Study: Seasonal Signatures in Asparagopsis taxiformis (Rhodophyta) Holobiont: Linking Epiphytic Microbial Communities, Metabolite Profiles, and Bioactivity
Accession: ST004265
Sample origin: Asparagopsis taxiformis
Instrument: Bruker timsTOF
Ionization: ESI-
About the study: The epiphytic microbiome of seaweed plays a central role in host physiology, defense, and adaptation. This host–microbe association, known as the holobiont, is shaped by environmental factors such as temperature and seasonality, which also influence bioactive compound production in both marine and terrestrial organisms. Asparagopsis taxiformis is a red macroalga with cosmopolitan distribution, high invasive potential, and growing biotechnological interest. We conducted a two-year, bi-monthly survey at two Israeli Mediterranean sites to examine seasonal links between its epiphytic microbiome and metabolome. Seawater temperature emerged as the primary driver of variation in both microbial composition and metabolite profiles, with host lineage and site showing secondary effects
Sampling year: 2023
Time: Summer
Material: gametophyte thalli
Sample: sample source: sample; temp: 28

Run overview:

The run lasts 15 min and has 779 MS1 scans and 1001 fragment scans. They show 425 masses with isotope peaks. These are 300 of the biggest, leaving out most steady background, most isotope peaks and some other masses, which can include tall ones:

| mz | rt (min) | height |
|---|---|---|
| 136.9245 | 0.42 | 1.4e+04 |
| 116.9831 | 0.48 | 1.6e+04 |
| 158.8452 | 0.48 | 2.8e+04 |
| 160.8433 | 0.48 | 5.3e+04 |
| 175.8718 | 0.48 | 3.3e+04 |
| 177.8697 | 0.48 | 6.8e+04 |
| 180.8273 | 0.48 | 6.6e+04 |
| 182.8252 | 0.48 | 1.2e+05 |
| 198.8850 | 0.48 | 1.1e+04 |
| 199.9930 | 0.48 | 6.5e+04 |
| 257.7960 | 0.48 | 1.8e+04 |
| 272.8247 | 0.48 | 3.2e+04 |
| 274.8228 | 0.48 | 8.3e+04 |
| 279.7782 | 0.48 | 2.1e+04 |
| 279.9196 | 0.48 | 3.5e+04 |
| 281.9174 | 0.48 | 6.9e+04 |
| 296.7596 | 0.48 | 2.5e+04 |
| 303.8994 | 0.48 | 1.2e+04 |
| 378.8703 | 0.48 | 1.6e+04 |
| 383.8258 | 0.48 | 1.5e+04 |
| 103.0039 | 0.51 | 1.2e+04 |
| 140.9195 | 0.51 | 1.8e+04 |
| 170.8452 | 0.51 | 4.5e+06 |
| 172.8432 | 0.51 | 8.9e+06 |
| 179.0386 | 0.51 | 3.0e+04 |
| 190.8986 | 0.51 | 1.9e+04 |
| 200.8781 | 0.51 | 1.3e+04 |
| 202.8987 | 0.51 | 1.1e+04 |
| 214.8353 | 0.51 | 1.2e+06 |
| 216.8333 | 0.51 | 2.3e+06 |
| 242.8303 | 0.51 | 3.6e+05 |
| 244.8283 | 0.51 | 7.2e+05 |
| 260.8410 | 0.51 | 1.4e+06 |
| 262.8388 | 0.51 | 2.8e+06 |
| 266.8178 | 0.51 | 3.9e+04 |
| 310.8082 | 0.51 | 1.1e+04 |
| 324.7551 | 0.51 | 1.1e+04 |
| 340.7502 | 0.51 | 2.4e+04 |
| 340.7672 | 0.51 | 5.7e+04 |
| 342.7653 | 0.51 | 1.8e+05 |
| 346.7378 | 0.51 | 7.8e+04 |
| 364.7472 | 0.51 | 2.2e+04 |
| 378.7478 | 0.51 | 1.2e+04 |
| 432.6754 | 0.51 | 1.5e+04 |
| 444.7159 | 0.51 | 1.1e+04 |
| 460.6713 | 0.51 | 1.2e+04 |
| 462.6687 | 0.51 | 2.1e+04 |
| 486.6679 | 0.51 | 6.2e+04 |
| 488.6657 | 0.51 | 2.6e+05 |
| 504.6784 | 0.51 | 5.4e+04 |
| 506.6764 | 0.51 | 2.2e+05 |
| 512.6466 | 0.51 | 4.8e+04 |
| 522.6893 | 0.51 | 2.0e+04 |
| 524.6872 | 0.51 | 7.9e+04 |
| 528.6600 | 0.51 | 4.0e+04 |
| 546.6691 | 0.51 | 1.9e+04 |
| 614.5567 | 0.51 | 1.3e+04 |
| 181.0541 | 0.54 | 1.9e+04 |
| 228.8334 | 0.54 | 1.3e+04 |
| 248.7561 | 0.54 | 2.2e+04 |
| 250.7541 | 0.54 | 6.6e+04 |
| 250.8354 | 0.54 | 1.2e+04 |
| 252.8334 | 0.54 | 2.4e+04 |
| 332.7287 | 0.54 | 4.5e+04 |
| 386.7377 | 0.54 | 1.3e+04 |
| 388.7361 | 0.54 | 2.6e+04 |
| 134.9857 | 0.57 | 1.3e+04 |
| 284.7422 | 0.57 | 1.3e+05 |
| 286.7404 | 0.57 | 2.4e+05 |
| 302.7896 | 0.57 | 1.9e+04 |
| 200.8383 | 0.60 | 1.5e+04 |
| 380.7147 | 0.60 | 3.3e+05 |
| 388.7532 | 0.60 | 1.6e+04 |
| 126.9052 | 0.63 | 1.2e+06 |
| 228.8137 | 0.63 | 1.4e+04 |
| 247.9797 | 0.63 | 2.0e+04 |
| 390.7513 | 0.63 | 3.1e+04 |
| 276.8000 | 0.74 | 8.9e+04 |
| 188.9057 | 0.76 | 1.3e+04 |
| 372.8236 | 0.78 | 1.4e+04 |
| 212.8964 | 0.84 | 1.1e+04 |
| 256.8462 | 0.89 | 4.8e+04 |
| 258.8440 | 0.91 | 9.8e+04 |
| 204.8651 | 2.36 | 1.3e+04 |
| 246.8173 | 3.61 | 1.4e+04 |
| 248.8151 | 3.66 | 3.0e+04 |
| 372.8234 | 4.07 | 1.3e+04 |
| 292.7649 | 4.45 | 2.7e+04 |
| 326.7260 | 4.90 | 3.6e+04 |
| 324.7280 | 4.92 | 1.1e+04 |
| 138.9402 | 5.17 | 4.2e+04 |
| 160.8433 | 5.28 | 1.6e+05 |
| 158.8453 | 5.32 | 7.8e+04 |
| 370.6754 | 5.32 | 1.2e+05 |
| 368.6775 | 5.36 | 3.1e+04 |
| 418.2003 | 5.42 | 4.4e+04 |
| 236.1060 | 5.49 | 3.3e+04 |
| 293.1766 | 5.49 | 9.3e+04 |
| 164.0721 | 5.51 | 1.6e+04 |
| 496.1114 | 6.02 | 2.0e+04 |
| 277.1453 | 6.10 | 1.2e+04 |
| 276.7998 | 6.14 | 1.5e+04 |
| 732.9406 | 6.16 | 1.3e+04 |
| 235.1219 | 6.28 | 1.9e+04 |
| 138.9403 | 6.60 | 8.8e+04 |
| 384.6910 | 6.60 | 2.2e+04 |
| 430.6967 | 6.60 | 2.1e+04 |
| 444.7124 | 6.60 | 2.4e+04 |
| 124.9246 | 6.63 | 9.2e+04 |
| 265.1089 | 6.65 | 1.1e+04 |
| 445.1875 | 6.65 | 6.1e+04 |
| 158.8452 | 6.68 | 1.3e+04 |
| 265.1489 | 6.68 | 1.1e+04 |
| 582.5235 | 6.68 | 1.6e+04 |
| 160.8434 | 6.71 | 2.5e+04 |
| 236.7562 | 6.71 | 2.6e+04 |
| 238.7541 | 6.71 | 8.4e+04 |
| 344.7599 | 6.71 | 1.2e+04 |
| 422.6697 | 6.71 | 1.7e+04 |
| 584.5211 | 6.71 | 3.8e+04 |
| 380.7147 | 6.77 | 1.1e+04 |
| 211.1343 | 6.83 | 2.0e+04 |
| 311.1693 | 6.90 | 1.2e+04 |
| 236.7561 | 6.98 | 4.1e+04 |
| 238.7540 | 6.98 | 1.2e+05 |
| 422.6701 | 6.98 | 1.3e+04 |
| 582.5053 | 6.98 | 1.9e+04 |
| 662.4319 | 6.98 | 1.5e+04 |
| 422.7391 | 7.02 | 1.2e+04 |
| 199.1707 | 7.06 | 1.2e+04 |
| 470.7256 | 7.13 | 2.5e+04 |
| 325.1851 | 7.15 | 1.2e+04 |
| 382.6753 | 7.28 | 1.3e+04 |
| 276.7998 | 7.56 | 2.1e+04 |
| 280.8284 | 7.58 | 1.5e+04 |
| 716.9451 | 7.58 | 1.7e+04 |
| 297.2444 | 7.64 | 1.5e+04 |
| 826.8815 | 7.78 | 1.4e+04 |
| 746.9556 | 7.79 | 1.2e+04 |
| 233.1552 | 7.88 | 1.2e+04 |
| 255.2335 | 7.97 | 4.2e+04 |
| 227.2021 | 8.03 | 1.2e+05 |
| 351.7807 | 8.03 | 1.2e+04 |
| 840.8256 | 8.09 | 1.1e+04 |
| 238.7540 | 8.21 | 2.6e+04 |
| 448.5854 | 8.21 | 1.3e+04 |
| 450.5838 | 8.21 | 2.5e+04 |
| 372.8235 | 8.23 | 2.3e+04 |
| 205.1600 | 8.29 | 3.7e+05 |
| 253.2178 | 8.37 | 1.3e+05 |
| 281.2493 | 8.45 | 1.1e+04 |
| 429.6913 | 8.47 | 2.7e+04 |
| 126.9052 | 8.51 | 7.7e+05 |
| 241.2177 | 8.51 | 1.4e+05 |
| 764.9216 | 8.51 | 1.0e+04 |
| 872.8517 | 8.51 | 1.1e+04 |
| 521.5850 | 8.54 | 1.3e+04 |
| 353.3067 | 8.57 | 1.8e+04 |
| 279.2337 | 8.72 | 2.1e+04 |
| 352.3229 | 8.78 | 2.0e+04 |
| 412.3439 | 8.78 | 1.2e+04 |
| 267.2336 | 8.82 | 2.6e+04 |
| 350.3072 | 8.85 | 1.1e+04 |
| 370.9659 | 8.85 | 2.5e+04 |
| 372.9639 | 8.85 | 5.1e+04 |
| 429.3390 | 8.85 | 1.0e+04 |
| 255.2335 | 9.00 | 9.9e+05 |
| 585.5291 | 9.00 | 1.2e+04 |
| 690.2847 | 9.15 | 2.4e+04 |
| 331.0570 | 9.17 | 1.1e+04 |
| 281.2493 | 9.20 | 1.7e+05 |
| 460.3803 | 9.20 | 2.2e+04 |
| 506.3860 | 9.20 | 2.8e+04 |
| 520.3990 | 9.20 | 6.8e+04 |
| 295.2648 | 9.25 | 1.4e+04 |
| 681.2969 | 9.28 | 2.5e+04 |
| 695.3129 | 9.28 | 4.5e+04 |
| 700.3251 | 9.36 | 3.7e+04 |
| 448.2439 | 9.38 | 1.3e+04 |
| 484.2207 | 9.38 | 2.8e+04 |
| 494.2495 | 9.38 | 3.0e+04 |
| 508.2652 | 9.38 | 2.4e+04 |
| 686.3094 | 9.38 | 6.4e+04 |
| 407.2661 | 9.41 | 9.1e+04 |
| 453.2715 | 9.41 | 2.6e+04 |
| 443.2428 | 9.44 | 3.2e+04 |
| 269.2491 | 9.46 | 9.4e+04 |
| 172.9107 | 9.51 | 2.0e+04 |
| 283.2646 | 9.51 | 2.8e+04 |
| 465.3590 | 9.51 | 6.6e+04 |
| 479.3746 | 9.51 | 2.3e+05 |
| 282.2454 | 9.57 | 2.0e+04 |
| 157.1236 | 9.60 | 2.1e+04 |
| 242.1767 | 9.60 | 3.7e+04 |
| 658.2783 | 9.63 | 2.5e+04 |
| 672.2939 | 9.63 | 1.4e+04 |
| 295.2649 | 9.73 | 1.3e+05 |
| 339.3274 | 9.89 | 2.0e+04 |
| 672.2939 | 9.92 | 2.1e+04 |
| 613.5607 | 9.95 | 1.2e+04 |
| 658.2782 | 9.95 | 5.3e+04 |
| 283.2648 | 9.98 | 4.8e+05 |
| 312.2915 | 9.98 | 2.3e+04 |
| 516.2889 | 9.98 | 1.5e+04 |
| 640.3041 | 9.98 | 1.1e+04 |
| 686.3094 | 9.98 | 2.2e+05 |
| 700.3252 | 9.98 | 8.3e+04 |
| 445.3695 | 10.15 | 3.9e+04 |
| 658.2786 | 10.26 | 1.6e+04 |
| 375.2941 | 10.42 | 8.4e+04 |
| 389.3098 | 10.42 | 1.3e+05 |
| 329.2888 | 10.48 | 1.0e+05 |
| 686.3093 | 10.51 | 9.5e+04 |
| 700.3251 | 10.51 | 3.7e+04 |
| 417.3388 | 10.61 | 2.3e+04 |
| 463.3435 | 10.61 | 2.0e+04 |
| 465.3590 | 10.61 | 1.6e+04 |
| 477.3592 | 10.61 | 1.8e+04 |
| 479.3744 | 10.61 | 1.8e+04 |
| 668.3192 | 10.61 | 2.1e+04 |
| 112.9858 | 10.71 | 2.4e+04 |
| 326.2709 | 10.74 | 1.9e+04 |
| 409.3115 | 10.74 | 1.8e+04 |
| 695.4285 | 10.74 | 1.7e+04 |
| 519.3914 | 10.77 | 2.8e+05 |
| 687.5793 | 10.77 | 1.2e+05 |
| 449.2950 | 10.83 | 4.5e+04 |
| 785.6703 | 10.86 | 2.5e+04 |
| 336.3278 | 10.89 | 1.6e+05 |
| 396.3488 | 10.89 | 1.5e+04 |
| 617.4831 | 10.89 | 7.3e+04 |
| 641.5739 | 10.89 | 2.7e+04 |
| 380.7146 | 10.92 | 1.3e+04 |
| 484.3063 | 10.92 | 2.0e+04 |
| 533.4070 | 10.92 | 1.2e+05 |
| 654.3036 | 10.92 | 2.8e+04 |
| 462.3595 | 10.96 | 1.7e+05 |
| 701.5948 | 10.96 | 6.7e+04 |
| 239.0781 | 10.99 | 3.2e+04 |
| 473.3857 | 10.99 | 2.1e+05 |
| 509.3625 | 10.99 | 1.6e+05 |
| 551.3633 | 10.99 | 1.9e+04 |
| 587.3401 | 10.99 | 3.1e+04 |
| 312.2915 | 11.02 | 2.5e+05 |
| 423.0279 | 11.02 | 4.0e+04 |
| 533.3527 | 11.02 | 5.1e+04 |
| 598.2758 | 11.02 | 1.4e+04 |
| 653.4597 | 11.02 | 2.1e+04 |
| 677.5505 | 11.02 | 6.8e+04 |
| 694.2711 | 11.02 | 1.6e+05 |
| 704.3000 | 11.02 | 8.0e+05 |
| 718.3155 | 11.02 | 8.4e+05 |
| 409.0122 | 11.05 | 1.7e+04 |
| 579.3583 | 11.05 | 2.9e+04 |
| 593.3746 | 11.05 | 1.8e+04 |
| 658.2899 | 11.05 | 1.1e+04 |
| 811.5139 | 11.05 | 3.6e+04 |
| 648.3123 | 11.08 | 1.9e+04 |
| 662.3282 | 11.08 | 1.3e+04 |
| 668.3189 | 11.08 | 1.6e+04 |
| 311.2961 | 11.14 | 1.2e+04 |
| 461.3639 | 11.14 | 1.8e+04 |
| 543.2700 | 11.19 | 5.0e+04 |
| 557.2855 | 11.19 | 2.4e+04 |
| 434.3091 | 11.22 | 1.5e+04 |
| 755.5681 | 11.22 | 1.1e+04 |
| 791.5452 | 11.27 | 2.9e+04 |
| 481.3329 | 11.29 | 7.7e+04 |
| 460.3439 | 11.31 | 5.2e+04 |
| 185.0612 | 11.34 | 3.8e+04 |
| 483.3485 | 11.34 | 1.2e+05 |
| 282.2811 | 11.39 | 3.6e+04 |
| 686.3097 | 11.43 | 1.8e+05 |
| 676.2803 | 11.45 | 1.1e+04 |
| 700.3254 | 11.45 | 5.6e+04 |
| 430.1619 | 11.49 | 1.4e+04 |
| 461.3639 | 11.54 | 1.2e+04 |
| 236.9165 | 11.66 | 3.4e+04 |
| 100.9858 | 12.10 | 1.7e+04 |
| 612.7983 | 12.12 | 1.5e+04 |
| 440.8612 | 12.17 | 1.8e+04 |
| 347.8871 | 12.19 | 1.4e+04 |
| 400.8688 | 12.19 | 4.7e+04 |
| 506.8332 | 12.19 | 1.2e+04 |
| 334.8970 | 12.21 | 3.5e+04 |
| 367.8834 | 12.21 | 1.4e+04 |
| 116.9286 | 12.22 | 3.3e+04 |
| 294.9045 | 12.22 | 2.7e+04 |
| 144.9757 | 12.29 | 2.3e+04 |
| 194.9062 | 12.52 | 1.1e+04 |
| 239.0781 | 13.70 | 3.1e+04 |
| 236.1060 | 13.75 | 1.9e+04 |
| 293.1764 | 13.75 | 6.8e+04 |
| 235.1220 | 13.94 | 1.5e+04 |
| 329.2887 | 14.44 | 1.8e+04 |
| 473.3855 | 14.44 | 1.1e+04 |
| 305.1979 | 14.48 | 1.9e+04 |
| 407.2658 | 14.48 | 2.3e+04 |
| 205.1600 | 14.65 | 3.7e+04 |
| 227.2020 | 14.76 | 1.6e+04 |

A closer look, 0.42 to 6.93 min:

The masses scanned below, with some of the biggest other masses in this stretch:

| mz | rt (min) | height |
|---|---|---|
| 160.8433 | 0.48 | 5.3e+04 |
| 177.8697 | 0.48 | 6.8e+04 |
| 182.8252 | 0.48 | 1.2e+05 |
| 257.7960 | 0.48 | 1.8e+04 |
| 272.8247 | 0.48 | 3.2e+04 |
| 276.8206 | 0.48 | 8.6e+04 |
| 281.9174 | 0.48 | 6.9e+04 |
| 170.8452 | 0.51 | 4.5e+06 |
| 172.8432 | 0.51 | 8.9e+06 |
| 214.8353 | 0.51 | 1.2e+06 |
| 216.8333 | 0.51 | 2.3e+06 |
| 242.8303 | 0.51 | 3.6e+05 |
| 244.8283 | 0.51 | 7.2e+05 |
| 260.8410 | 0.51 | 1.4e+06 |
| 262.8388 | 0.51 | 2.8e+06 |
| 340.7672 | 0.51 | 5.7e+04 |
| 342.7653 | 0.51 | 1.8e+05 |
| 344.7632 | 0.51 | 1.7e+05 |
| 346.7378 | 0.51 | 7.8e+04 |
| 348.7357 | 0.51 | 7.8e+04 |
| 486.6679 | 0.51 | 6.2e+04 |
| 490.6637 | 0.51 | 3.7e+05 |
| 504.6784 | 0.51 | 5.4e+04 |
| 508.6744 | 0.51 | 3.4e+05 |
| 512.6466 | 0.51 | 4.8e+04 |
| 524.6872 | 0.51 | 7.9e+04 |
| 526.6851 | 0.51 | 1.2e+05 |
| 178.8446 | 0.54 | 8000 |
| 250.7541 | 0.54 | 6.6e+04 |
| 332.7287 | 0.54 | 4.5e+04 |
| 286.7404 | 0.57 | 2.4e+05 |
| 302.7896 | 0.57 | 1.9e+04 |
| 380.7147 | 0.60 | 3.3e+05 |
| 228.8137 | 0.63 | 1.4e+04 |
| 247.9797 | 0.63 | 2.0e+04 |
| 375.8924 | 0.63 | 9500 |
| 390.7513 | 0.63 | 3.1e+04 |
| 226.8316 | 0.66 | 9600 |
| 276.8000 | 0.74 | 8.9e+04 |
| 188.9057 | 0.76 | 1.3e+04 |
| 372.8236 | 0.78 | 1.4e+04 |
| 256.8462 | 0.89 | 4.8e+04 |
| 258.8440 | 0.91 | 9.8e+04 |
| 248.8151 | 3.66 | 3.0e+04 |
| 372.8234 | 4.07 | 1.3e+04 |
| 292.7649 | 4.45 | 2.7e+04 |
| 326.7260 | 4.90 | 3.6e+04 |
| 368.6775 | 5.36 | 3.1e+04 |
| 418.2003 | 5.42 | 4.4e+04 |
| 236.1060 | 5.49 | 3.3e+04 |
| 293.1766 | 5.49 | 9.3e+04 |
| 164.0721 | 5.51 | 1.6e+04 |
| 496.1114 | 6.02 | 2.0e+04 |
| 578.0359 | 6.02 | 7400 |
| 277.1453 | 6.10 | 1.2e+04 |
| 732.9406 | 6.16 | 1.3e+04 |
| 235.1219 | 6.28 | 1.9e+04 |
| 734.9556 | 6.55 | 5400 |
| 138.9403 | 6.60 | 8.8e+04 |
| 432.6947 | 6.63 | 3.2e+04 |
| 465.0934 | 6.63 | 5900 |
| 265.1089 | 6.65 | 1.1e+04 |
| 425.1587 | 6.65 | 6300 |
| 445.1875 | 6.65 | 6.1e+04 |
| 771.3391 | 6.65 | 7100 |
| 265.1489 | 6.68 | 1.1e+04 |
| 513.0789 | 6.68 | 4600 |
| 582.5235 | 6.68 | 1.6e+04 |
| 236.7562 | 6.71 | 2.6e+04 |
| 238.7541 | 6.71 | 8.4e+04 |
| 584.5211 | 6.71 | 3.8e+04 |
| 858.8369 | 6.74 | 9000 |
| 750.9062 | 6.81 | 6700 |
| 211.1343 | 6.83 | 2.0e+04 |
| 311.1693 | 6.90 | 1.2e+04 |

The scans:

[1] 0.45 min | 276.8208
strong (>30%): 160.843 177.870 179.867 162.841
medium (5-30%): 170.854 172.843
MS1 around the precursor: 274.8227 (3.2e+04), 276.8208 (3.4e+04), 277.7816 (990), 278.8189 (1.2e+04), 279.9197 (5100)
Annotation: Likely inorganic or metal-containing ion.

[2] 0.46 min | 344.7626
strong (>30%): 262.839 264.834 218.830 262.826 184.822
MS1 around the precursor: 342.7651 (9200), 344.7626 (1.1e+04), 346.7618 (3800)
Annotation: Likely inorganic or metal-containing ion. This scan alone may not settle the call.

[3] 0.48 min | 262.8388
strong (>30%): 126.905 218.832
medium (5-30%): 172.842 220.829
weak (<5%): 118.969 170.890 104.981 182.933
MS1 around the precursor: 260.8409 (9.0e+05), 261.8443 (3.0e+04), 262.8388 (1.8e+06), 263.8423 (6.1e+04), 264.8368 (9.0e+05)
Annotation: Likely inorganic or metal-containing ion.

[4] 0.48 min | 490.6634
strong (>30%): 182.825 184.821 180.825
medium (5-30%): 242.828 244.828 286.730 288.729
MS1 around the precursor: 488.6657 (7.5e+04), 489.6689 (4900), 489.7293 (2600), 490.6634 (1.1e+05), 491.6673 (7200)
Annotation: Likely inorganic or metal-containing ion.

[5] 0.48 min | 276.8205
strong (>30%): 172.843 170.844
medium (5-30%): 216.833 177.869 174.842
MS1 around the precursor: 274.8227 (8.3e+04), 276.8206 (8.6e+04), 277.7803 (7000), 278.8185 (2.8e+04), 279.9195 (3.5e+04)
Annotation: Likely inorganic or metal-containing ion.

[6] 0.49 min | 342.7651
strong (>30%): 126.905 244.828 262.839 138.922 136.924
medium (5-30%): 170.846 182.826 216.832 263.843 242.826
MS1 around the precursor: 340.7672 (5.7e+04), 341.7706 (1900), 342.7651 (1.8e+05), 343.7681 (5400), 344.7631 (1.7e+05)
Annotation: Likely inorganic or metal-containing ion. This scan alone may not settle the call.

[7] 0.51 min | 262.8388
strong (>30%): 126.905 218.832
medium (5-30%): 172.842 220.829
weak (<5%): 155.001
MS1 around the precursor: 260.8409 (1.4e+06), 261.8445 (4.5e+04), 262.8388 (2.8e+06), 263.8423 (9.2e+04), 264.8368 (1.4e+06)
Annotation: Likely inorganic or metal-containing ion.

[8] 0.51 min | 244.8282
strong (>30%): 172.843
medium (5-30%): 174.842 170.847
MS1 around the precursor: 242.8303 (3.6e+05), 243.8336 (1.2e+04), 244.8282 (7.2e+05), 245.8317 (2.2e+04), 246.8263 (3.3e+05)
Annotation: Likely inorganic or metal-containing ion.

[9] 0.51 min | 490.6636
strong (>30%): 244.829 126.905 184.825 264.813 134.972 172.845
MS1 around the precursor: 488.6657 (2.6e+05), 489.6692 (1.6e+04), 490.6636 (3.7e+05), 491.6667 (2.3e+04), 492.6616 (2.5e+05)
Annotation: Likely inorganic or metal-containing ion.

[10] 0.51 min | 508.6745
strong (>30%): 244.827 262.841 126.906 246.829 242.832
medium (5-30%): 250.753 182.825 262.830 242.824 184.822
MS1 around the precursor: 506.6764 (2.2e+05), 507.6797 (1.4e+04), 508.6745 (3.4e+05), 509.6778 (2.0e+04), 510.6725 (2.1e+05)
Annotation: Likely inorganic or metal-containing ion.

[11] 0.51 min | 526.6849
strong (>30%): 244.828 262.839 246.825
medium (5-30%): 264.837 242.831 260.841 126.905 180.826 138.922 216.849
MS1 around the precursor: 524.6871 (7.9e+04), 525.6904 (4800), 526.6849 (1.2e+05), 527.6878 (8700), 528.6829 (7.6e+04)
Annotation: Likely inorganic or metal-containing ion.

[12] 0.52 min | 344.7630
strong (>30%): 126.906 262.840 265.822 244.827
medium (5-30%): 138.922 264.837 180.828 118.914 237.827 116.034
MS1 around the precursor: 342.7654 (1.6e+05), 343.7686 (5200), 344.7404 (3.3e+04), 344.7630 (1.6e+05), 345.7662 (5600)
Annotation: Likely inorganic or metal-containing ion.

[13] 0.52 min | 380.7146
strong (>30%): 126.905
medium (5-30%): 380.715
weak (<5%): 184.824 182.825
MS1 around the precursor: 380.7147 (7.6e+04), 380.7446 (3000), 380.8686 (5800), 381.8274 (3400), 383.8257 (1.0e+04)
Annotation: Likely inorganic or metal-containing ion. This scan alone may not settle the call.

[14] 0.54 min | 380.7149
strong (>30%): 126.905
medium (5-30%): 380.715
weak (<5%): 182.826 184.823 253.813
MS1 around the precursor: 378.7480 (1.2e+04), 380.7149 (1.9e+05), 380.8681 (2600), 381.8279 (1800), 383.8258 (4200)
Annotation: Likely inorganic or metal-containing ion. This scan alone may not settle the call.

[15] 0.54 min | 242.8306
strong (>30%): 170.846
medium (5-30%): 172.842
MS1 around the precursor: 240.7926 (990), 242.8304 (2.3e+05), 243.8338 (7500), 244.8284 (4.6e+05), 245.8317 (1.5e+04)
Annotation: Tentative composition C3HBr2O3-. This scan alone may not settle the call.
Possible structures for C3H2Br2O3 [M-H]- (probability): 3,3-dibromo-2-oxopropanoic acid, O=C(O)C(=O)C(Br)Br, p=18%; other, p=82%
Peaks: 170.846: CHBr2- (C2O3 lost)

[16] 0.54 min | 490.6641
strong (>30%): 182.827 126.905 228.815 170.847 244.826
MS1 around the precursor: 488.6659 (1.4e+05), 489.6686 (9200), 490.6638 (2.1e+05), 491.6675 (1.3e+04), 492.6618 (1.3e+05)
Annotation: Likely inorganic or metal-containing ion. This scan alone may not settle the call.

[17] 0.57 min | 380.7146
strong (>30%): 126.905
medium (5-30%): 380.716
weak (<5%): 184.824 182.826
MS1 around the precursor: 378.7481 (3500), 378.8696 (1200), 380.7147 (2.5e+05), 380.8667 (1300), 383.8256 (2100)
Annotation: Likely inorganic or metal-containing ion. This scan alone may not settle the call.

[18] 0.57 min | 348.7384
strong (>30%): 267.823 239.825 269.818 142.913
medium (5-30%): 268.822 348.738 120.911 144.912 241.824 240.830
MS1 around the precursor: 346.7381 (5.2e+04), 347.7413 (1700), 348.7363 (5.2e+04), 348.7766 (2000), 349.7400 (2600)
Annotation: Likely inorganic or metal-containing ion.

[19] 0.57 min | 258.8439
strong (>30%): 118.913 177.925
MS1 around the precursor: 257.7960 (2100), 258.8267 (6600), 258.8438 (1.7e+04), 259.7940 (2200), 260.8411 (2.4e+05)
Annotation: Likely inorganic or metal-containing ion. This scan alone may not settle the call.

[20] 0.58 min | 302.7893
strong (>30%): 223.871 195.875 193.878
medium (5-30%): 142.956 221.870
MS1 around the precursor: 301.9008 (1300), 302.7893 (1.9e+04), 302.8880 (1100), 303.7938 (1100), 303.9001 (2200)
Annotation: Likely inorganic or metal-containing ion.

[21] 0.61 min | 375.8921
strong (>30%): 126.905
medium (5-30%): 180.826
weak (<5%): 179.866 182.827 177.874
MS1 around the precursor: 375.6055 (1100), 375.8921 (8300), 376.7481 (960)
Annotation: Likely inorganic or metal-containing ion.

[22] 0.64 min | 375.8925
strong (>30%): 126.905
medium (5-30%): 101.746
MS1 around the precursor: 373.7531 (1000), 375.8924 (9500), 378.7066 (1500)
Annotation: Likely inorganic or metal-containing ion. This scan alone may not settle the call.

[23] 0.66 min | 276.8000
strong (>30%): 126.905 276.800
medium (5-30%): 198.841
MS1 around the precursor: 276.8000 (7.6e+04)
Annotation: Likely inorganic or metal-containing ion. This scan alone may not settle the call.

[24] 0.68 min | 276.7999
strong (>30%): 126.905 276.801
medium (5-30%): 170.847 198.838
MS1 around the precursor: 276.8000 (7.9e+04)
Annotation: Likely inorganic or metal-containing ion.

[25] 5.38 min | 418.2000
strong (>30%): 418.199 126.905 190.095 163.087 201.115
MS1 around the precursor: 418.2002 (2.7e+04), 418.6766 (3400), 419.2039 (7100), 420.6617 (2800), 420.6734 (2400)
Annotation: Composition C22H24N7O2-; not identified further. This scan alone may not settle the call.

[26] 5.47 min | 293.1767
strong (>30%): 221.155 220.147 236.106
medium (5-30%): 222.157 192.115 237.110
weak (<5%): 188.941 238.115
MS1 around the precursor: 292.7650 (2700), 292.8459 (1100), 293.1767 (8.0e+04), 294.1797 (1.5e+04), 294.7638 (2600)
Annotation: Tentatively CC(C)(C)C1=CC(O)(CCC(=O)O)C=C(C(C)(C)C)C1=O or a related isomer (C17H26O4, [M-H]-). Class: Prenol lipids.
Possible structures for C17H26O4 [M-H]- (probability): CC(C)(C)C1=CC(O)(CCC(=O)O)C=C(C(C)(C)C)C1=O, p=44%; 2-(3,5-ditert-butyl-4-hydroxyphenoxy)propanoic acid, CC(Oc1cc(C(C)(C)C)c(O)c(C(C)(C)C)c1)C(=O)O, p=10%; other, p=46%
Peaks: 192.115: C12H16O2-•; 220.147: C14H20O2-•; 221.155: C14H21O2- (C3H4O2 lost); 236.106: C13H16O4-•

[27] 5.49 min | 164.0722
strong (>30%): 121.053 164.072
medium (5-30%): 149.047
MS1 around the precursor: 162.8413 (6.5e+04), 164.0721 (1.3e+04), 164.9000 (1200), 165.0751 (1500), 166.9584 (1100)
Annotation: Likely formula C9H11NO2 ([M-H]-, ion C9H10NO2-).
Peaks: 121.053: C7H7NO-•; 164.072: C9H10NO2- precursor

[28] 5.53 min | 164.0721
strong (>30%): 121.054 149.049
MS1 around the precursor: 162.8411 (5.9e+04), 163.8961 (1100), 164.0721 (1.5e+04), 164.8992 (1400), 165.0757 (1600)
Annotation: Likely formula C9H11NO2 ([M-H]-, ion C9H10NO2-).
Peaks: 121.054: C7H7NO-•; 149.049: C8H7NO2-•

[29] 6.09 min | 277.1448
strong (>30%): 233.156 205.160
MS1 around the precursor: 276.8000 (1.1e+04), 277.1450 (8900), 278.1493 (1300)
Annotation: Composition C16H21O4-; not identified further. This scan alone may not settle the call. The spectrum may be mixed.

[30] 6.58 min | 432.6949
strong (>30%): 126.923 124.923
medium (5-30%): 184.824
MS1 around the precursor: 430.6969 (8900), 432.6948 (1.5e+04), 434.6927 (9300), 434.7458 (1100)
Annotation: Likely inorganic or metal-containing ion. This scan alone may not settle the call.

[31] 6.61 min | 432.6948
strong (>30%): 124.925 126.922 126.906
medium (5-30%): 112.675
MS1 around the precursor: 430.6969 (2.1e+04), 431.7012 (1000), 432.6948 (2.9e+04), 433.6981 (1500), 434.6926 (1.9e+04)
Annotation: Likely inorganic or metal-containing ion. This scan alone may not settle the call.

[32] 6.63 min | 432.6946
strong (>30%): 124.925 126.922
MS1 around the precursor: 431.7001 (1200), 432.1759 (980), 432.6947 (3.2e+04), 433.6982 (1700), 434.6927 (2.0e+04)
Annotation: Likely inorganic or metal-containing ion. This scan alone may not settle the call.

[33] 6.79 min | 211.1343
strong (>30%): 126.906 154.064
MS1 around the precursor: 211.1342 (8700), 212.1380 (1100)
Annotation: Composition C12H19O3-; not identified further. This scan alone may not settle the call. Some main peaks are unassigned, so the spectrum may be mixed.

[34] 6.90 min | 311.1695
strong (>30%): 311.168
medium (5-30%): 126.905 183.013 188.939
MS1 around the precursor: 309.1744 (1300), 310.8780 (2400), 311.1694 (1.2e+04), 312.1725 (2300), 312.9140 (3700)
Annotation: Composition C17H27O3S-; not identified further. This scan alone may not settle the call.

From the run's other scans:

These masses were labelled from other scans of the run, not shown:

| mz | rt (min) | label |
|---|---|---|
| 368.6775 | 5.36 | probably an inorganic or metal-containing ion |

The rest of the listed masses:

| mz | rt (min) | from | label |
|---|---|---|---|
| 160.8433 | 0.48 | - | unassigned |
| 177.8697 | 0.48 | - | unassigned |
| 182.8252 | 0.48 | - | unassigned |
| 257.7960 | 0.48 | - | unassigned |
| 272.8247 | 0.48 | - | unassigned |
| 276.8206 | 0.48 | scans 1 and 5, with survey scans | probably an isotope peak of 274.8228 |
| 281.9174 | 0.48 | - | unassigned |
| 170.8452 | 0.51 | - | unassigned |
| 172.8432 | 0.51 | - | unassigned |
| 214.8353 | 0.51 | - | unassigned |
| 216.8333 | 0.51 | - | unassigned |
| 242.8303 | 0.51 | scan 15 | tentatively C3HBr2O3- |
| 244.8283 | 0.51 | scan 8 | probably an inorganic or metal-containing ion |
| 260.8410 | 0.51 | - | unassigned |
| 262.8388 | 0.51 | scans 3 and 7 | probably an inorganic or metal-containing ion |
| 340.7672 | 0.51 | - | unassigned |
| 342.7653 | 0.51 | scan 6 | probably an inorganic or metal-containing ion |
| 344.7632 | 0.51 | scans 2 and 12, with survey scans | probably an isotope peak of 342.7653 |
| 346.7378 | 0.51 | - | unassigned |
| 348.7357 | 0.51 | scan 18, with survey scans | probably an isotope peak of 346.7378 |
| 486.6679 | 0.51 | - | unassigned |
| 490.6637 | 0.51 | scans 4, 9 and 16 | probably an inorganic or metal-containing ion |
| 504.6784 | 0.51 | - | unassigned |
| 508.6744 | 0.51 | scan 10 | probably an inorganic or metal-containing ion |
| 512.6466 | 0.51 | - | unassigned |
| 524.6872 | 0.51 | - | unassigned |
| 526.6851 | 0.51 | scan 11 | probably an inorganic or metal-containing ion |
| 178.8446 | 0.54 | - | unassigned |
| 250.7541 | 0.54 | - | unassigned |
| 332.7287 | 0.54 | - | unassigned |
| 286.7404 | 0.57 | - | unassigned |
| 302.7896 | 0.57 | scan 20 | probably an inorganic or metal-containing ion |
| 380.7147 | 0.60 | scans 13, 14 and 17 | probably an inorganic or metal-containing ion |
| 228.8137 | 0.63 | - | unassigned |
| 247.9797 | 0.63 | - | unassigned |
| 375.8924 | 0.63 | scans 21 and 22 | probably an inorganic or metal-containing ion |
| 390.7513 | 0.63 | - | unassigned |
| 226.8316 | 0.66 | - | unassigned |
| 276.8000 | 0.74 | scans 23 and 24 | probably an inorganic or metal-containing ion |
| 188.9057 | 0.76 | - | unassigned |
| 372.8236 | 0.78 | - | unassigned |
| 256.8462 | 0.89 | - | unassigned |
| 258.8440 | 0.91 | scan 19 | probably an inorganic or metal-containing ion |
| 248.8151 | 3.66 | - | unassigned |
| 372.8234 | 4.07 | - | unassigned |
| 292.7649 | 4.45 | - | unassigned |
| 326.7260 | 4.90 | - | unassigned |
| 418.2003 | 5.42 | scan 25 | probably C22H24N7O2- |
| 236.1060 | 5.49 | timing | probably an in-source fragment of the molecule that gives 293.1766 (tentatively CC(C)(C)C1=CC(O)(CCC(=O)O)C=C(C(C)(C)C)C1=O or an isomer), usually a lab contaminant |
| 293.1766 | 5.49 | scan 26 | tentatively CC(C)(C)C1=CC(O)(CCC(=O)O)C=C(C(C)(C)C)C1=O or an isomer, C17H26O4 [M-H]-, usually a lab contaminant |
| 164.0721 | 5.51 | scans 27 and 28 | probably C9H11NO2 [M-H]- |
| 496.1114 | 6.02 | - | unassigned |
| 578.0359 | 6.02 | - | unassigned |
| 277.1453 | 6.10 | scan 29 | probably C16H21O4- (the spectrum may be mixed) |
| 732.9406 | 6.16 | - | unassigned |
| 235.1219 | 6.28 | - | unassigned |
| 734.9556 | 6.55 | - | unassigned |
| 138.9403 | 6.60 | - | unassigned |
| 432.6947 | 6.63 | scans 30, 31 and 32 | probably an inorganic or metal-containing ion |
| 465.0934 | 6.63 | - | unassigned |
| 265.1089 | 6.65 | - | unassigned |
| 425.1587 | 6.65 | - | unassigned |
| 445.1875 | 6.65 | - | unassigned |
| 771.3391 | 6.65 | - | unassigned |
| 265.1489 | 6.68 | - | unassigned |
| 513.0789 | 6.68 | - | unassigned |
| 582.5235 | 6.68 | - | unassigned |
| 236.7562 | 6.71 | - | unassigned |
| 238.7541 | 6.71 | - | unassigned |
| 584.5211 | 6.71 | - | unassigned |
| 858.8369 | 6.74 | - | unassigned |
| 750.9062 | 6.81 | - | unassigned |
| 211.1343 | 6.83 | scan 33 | probably C12H19O3- (the spectrum may be mixed) |
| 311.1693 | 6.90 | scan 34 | probably C17H27O3S- |

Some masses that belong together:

- At 5.49 min, 2 masses probably come from one molecule, tentatively CC(C)(C)C1=CC(O)(CCC(=O)O)C=C(C(C)(C)C)C1=O or an isomer (C17H26O4), usually a lab contaminant: 293.1766 [M-H]- and 236.1060 fragment.